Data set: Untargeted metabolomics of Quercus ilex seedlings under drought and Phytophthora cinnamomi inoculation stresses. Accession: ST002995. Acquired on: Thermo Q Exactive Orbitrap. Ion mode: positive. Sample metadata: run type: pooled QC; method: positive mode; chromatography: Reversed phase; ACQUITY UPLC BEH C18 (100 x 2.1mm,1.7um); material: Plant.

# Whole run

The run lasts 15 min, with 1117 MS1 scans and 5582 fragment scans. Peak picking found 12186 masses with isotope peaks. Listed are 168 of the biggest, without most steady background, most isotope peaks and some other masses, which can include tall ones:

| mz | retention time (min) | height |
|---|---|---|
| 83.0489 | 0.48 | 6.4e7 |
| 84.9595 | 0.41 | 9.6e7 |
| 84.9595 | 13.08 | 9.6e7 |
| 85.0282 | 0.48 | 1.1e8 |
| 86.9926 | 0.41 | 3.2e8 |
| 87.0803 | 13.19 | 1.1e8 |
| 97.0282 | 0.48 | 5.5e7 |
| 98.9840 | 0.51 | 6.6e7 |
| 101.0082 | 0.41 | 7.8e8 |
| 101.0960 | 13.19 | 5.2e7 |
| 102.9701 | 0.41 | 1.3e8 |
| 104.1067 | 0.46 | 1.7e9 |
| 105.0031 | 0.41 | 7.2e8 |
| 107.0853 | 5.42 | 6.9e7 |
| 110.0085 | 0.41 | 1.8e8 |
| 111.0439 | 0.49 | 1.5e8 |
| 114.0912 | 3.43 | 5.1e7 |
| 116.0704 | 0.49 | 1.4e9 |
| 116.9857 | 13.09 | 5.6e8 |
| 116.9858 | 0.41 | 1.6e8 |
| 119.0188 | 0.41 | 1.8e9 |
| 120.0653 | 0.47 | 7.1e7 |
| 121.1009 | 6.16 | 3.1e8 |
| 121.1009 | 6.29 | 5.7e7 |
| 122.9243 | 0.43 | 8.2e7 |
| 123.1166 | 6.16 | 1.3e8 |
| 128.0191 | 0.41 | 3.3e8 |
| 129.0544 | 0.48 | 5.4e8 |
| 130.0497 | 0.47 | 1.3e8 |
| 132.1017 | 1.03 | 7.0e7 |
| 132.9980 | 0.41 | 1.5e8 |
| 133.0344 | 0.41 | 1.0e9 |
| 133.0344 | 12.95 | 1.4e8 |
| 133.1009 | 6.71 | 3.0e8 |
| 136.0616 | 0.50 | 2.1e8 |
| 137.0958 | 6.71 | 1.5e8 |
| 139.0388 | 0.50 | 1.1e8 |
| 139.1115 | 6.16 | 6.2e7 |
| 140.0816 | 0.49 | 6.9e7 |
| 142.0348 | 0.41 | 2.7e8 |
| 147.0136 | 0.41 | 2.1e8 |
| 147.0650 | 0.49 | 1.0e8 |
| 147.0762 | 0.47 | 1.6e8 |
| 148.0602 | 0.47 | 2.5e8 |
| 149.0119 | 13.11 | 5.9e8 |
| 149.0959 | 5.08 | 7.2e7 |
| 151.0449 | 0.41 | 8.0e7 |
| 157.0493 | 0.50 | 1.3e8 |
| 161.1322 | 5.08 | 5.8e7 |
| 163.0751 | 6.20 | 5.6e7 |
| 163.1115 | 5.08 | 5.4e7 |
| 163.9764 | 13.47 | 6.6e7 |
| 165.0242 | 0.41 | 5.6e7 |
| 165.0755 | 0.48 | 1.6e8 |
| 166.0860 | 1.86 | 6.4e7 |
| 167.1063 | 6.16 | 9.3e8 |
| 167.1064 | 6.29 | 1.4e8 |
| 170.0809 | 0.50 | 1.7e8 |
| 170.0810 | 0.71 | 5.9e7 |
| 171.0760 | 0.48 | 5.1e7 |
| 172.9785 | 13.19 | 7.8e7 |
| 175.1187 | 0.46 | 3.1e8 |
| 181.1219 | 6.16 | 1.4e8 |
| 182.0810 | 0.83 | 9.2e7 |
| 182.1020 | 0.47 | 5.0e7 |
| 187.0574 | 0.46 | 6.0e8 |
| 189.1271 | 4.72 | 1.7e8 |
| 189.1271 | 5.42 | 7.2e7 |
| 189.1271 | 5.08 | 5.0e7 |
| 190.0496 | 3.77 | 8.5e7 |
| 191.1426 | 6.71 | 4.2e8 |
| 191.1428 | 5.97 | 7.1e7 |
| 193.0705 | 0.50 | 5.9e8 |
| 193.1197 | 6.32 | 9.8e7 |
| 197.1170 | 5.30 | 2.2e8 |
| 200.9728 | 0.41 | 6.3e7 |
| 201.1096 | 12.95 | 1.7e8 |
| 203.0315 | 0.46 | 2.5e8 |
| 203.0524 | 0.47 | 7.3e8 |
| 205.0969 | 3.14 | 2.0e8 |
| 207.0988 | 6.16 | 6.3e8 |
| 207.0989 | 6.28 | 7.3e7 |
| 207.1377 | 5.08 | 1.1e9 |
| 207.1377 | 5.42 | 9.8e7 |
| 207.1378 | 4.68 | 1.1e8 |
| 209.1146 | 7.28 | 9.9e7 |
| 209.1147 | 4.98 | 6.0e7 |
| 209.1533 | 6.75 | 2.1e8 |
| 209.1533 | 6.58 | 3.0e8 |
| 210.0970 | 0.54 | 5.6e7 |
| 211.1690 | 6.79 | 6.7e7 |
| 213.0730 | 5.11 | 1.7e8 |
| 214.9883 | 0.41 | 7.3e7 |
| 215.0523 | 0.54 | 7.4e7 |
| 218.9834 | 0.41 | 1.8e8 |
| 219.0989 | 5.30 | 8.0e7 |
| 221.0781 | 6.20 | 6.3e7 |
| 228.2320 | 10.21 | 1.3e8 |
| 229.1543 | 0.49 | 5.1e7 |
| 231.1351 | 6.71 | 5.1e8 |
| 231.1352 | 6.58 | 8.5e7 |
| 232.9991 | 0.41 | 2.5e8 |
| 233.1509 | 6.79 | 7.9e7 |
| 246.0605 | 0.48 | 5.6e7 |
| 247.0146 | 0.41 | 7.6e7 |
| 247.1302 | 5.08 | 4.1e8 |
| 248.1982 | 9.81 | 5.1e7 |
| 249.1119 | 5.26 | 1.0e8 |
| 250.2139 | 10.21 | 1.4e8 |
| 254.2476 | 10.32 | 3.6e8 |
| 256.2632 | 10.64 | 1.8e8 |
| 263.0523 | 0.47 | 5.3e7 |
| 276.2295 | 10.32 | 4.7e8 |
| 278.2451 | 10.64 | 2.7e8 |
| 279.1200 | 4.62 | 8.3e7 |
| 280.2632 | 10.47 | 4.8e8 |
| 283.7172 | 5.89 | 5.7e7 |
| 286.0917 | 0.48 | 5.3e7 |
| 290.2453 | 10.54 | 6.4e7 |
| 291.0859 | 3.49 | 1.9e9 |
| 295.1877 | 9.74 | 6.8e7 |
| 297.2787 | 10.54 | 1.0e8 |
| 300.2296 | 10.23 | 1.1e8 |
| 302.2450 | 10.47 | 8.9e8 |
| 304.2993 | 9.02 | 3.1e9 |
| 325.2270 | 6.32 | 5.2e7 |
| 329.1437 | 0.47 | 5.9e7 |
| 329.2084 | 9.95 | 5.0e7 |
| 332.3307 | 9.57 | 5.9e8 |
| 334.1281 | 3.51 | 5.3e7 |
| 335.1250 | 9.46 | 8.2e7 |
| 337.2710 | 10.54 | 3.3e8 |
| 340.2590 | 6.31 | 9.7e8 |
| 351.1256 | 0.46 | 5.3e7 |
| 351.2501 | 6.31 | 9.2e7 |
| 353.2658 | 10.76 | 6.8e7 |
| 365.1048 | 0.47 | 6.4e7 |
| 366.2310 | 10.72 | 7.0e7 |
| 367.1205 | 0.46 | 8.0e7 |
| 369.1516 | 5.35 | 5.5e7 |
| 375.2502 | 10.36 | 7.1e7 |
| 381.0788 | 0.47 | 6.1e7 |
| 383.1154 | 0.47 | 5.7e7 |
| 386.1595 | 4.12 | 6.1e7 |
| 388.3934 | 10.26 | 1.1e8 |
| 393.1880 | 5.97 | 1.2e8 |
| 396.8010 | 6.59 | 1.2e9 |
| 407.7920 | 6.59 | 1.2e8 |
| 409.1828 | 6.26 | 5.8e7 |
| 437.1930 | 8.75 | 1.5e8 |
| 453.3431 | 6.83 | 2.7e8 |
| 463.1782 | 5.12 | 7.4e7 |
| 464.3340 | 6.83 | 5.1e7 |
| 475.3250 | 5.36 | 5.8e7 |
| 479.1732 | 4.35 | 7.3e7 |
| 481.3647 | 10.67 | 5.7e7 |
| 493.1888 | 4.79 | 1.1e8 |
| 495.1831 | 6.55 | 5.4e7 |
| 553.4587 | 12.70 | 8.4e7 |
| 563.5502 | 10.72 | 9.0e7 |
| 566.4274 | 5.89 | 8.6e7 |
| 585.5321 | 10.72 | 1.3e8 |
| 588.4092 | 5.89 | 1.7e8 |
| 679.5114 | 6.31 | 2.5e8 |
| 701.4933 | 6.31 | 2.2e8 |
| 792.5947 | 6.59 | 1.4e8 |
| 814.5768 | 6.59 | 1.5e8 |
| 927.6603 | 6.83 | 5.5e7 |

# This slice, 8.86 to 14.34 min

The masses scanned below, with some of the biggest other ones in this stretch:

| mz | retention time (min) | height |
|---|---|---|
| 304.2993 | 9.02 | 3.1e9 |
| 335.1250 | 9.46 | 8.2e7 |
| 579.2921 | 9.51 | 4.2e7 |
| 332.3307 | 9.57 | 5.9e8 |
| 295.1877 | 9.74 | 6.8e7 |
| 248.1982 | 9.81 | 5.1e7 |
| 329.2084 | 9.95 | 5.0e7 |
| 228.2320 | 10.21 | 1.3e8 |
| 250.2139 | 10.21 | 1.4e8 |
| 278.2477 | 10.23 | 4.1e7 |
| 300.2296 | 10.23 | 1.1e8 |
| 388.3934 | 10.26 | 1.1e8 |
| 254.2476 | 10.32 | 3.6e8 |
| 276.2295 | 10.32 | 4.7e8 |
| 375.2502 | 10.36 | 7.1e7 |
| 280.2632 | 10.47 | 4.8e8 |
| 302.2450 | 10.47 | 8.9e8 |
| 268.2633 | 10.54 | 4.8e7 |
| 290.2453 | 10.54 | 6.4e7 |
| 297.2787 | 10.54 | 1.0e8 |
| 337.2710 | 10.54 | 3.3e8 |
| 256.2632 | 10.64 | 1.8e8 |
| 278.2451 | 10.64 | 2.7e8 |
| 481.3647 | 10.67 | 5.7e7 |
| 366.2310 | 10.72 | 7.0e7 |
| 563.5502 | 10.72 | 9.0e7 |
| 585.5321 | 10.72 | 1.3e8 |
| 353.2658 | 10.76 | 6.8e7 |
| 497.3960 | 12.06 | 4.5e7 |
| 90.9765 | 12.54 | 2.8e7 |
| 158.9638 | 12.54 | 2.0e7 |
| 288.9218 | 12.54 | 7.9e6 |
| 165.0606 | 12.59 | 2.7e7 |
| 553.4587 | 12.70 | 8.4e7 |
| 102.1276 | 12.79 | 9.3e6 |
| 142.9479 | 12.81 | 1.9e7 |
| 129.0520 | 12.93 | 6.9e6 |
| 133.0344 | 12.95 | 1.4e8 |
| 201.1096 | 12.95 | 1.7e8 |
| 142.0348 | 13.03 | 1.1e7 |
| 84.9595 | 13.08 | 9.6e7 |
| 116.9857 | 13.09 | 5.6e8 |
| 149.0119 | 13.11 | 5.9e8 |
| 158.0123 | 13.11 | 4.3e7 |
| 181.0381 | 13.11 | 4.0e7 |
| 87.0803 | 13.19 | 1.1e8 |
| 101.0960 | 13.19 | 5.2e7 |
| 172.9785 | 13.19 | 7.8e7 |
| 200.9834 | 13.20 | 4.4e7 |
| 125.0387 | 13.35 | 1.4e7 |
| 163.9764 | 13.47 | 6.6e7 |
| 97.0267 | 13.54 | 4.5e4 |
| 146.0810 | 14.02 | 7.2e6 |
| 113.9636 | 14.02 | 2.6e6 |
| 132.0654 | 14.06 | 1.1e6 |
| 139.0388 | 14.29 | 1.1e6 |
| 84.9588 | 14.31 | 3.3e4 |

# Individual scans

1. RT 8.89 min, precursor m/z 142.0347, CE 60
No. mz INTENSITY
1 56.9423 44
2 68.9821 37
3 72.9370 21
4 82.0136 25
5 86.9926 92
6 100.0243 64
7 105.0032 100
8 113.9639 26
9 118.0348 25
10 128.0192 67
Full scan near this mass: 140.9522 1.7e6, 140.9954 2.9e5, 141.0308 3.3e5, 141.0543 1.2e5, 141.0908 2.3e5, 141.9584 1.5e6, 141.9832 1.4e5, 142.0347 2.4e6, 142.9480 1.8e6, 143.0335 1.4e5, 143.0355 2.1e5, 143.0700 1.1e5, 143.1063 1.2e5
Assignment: Losses from the precursor: C2H2O to 100.0243, C2H4O2 to 82.0136. No confident formula. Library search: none.

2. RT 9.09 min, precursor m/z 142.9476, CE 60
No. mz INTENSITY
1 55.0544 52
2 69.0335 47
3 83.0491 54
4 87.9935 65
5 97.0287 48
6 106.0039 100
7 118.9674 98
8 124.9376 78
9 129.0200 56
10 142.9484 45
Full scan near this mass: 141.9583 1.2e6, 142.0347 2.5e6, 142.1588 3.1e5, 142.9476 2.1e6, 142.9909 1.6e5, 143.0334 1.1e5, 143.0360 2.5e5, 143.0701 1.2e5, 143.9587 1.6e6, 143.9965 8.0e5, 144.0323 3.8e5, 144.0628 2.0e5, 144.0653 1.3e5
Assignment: Losses from the precursor: H2O to 124.9376. No confident formula. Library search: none.

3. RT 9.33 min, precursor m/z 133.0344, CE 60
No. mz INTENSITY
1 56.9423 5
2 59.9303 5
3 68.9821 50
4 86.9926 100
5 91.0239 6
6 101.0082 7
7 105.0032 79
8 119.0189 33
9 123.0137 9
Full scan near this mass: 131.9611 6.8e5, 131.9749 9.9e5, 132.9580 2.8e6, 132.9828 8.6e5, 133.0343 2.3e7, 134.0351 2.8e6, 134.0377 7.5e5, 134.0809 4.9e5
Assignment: Reads as magnesium adduct ion (MgC3H9O4+).

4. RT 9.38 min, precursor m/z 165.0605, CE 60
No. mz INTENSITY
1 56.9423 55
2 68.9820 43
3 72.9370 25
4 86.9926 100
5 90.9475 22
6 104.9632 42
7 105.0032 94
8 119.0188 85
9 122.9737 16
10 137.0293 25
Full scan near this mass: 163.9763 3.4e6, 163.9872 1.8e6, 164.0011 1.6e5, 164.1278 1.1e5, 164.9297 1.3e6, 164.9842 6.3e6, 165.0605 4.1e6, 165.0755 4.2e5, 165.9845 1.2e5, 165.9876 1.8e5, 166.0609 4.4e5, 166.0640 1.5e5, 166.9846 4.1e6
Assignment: Reads as magnesium adduct ion (MgC4H13O5+). The spectrum may be mixed.

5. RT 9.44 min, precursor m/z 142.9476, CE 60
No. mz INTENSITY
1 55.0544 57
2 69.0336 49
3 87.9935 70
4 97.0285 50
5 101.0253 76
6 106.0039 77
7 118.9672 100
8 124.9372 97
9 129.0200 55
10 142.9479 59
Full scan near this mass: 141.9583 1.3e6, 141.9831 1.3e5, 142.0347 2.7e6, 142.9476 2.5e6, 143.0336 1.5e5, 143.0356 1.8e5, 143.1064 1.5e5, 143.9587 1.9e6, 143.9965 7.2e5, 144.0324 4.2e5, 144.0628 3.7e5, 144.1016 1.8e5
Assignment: Losses from the precursor: H2O to 124.9372. No confident formula. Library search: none.

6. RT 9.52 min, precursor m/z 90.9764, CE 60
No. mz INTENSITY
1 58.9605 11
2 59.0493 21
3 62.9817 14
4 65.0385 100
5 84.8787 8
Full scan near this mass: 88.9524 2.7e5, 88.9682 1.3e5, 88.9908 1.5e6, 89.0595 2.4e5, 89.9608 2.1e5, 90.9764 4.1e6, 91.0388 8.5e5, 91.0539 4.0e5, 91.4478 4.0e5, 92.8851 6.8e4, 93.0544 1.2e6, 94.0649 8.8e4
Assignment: Losses from the precursor: CO to 62.9817. No confident formula. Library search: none.

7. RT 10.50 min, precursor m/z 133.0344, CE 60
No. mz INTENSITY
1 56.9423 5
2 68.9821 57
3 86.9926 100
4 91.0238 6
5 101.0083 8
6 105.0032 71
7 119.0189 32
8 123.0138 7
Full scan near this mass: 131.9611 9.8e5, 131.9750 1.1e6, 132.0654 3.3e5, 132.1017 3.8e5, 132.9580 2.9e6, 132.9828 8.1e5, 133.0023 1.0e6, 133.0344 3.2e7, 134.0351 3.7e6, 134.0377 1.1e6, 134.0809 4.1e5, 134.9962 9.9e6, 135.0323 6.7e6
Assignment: Reads as magnesium adduct ion (MgC3H9O4+).

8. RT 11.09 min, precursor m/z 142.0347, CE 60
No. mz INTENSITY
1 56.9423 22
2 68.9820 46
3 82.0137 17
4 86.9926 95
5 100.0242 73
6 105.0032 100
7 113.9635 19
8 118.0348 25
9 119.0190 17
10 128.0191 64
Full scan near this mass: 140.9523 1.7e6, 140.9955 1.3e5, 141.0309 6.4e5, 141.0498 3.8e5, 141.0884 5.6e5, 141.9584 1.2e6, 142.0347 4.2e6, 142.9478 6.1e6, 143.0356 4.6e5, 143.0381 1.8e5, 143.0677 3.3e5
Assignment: Losses from the precursor: C2H2O to 100.0242, C2H4O2 to 82.0137. No confident formula. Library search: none.

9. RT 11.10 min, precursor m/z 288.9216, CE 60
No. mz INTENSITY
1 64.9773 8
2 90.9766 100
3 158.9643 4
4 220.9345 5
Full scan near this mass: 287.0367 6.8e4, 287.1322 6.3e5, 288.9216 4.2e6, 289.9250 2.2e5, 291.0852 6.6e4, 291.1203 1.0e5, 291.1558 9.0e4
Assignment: Reads as inorganic or metal-containing ion.

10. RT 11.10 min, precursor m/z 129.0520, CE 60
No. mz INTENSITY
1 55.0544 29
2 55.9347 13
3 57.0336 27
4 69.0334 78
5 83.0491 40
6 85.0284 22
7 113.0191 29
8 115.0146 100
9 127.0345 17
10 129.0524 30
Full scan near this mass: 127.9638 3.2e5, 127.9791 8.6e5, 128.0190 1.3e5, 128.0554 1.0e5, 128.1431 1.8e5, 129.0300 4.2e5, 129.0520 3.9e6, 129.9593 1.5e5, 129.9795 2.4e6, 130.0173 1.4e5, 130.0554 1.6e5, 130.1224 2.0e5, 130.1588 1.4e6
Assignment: Likely formula C4H10O3 ([M+Na]+, ion C4H10NaO3+).

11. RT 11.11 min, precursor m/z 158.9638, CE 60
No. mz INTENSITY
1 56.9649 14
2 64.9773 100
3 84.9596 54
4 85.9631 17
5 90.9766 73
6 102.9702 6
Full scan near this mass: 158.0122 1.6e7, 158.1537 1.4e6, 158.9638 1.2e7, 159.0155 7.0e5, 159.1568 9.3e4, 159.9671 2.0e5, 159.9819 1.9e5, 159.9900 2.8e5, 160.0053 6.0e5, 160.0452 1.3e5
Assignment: Reads as salt cluster ion.

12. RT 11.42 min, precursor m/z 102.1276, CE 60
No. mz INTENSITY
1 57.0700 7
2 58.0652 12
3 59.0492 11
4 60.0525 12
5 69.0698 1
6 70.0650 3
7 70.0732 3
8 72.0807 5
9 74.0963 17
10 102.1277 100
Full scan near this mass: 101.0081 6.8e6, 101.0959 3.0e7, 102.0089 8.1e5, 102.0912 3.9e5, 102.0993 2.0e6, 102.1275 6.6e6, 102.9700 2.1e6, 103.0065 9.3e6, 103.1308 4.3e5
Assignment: [M+H]+ of C6H15N; best candidate, uncertain: Triethylamine, CCN(CC)CC. Likely class: Organonitrogen compounds.
Fragment ions:
  m/z 102.1277 C6H16N+ precursor
  m/z 74.0963 C4H12N+ (loss of C2H4)
  m/z 72.0807 C4H10N+ (loss of C2H6)
  m/z 58.0652 C3H8N+ (loss of C3H8)
  m/z 57.0700 C4H9+ (loss of C2H7N)
Structure candidates for C6H15N [M+H]+, most likely first:
  Triethylamine, CCN(CC)CC (0.62)
  other (0.38)

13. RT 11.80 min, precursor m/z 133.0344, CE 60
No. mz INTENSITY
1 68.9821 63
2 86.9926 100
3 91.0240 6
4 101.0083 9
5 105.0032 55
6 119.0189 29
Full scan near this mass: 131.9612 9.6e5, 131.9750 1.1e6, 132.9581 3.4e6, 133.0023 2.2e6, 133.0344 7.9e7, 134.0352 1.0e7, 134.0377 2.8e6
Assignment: Reads as magnesium adduct ion (MgC3H9O4+).

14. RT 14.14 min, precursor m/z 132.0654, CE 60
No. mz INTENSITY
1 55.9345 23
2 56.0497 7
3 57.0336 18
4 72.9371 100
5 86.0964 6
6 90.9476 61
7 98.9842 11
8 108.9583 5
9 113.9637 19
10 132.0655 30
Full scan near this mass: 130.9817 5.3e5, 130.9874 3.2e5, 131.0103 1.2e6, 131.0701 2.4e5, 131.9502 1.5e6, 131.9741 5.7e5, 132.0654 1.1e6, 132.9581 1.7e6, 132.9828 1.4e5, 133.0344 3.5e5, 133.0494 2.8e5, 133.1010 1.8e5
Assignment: Ion formula probably C5H10NO3+. Some main peaks are unassigned, so the spectrum may be mixed. The spectrum may be mixed.

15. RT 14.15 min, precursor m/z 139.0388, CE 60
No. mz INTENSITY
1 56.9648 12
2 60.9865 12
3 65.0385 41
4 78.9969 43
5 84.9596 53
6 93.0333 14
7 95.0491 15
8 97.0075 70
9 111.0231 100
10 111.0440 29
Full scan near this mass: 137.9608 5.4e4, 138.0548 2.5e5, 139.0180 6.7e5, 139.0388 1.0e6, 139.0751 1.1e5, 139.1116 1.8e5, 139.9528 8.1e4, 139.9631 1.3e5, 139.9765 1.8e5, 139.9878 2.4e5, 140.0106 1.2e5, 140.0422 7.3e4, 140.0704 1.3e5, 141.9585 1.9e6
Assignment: Ion formula probably C7H7O3+. May be an in-source fragment. Some main peaks are unassigned, so the spectrum may be mixed. The spectrum may be mixed.

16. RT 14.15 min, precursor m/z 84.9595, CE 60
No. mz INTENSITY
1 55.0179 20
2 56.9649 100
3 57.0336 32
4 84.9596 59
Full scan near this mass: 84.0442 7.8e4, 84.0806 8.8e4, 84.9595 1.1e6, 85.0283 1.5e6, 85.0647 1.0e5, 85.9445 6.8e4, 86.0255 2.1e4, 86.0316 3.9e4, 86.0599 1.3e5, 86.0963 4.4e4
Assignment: Reads as inorganic or metal-containing ion. The spectrum may be mixed.

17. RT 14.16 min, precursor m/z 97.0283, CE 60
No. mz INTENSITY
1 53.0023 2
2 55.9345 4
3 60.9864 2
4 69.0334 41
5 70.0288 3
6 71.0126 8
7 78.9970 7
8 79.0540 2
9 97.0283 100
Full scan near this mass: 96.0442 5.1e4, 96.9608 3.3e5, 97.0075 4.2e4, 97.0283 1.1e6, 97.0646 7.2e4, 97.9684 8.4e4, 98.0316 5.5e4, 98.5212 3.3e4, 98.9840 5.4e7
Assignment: Ion formula probably C5H5O2+. The call may need more than this one scan.
Fragment ions:
  m/z 97.0283 C5H5O2+ precursor
  m/z 71.0126 C3H3O2+ (loss of C2H2)
  m/z 69.0334 C4H5O+ (loss of CO)
  m/z 53.0023 C3HO+ (loss of C2H4O)
Structure candidates for C5H6O3 [M+H-H2O]+, most likely first:
  2-hydroxyethyl prop-2-ynoate, C#CC(=O)OCCO (0.33)
  2,3-dihydro-1,4-dioxepin-5-one, O=C1C=COCCO1 (0.06)
  ethenyl (E)-3-hydroxyprop-2-enoate, C=COC(=O)C=CO (0.04)
  3-methylidene-1,4-dioxan-2-one, C=C1OCCOC1=O (0.03)
  other (0.54)

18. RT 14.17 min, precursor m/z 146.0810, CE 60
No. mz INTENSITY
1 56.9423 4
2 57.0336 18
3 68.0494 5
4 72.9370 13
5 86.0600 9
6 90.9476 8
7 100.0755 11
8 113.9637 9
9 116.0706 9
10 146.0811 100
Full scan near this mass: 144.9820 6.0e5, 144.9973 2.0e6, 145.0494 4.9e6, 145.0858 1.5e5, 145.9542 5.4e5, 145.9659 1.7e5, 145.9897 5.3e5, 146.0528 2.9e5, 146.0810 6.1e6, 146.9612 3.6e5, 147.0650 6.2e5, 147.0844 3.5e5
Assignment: Ion formula probably C6H12NO3+.
Fragment ions:
  m/z 146.0811 C6H12NO3+ precursor
  m/z 116.0706 C5H10NO2+ (loss of CH2O)
  m/z 100.0755 C5H10NO+ (loss of CH2O2)
  m/z 86.0600 C4H8NO+ (loss of C2H4O2)
  m/z 68.0494 C4H6N+ (loss of C2H6O3)
  m/z 57.0336 C3H5O+ (loss of C3H7NO2)

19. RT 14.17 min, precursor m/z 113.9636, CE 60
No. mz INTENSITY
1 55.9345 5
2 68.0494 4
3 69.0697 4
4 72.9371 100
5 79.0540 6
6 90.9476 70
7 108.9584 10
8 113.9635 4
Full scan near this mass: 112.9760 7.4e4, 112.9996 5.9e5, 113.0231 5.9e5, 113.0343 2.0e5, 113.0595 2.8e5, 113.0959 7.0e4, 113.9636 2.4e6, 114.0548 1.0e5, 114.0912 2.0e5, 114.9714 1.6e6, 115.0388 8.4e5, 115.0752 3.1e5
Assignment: Reads as iron adduct ion (FeC2H4NO+).

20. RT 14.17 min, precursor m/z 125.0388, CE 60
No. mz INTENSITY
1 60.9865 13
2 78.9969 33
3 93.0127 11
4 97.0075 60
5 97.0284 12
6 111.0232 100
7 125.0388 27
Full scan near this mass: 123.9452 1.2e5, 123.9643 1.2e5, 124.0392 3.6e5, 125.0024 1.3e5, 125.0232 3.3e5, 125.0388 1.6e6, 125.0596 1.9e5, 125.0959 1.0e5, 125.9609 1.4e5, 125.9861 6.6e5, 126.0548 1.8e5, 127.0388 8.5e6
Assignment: Reads as aluminium adduct ion (AlC2H10O4+).

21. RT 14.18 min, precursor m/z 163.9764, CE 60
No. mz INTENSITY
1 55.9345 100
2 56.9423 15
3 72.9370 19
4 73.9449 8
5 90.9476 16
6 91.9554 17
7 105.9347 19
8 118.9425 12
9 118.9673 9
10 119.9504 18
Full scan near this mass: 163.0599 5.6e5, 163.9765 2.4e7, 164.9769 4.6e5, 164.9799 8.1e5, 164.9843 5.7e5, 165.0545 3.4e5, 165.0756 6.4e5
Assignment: Reads as inorganic or metal-containing ion.

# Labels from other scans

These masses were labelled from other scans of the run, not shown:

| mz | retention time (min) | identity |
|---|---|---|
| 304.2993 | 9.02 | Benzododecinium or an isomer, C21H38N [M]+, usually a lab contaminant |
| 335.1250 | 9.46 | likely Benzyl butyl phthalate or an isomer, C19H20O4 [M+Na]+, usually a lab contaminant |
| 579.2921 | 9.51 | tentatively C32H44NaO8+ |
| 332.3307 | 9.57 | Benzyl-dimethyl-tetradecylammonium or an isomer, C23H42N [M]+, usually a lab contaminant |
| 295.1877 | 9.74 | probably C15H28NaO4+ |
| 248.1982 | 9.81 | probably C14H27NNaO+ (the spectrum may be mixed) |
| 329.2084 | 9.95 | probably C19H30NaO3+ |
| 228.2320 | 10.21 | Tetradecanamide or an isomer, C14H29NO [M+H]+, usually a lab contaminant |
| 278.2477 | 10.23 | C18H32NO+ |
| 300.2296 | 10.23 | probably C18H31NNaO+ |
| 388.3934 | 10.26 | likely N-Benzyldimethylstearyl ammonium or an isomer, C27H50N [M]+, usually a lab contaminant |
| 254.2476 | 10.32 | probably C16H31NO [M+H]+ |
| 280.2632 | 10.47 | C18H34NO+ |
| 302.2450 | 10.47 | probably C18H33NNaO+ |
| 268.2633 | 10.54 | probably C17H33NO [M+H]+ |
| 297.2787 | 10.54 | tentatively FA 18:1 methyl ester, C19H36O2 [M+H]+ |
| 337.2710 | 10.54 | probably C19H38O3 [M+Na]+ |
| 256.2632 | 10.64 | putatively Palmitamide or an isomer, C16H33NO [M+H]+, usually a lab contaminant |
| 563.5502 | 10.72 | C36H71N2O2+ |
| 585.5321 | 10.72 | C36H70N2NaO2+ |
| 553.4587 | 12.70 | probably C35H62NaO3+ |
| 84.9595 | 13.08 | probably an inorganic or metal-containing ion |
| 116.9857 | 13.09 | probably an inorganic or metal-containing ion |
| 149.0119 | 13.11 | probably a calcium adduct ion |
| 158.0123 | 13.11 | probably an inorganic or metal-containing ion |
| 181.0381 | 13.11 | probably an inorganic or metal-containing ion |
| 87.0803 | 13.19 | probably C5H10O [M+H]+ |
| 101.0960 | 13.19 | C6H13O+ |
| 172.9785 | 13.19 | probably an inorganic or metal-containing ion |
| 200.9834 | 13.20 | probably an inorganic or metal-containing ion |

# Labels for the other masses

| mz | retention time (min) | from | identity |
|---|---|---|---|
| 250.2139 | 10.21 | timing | probably [M+Na]+ of the molecule that gives 228.2320 (Tetradecanamide or an isomer), usually a lab contaminant |
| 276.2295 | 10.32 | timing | probably [M+Na]+ of the molecule that gives 254.2476 (C16H31NO) |
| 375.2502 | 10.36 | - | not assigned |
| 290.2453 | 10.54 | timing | probably [M+Na]+ of the molecule that gives 268.2633 (C17H33NO) |
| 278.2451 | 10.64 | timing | probably [M+Na]+ of the molecule that gives 256.2632 (putatively Palmitamide or an isomer), usually a lab contaminant |
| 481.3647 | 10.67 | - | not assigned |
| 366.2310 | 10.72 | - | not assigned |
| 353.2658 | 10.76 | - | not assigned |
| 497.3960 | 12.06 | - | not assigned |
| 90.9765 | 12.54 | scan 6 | not assigned |
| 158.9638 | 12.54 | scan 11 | probably a salt cluster ion |
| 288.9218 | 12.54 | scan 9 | probably an inorganic or metal-containing ion |
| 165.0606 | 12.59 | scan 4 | probably a magnesium adduct ion |
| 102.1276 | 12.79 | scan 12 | tentatively Triethylamine, C6H15N [M+H]+, usually a lab contaminant |
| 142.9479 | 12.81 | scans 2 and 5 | not assigned |
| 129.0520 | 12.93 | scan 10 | probably C4H10O3 [M+Na]+ |
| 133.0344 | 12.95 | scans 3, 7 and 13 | probably a magnesium adduct ion |
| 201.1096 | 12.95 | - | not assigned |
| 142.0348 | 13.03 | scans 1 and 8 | not assigned |
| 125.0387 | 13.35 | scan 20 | probably an aluminium adduct ion |
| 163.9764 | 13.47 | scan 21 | probably an inorganic or metal-containing ion |
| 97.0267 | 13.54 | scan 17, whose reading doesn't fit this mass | not assigned |
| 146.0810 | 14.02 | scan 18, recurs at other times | tentatively C6H12NO3+ (perhaps background, or a peak's tail) |
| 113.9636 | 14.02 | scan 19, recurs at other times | probably an iron adduct ion (perhaps background, or a peak's tail) |
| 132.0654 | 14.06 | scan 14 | tentatively C5H10NO3+ (the spectrum may be mixed) |
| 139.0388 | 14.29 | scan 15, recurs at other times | tentatively C7H7O3+ (the spectrum may be mixed) (perhaps background, or a peak's tail) |
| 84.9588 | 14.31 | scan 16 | probably an inorganic or metal-containing ion |

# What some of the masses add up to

- At 10.21 min, 2 masses probably come from one molecule, Tetradecanamide or an isomer (C14H29NO), usually a lab contaminant: 228.2320 [M+H]+ and 250.2139 [M+Na]+.
- At 10.32 min, 2 masses probably come from one molecule, C16H31NO: 254.2476 [M+H]+ and 276.2295 [M+Na]+.
- At 10.54 min, 2 masses probably come from one molecule, C17H33NO: 268.2633 [M+H]+ and 290.2453 [M+Na]+.
- At 10.64 min, 2 masses probably come from one molecule, putatively Palmitamide or an isomer (C16H33NO), usually a lab contaminant: 256.2632 [M+H]+ and 278.2451 [M+Na]+.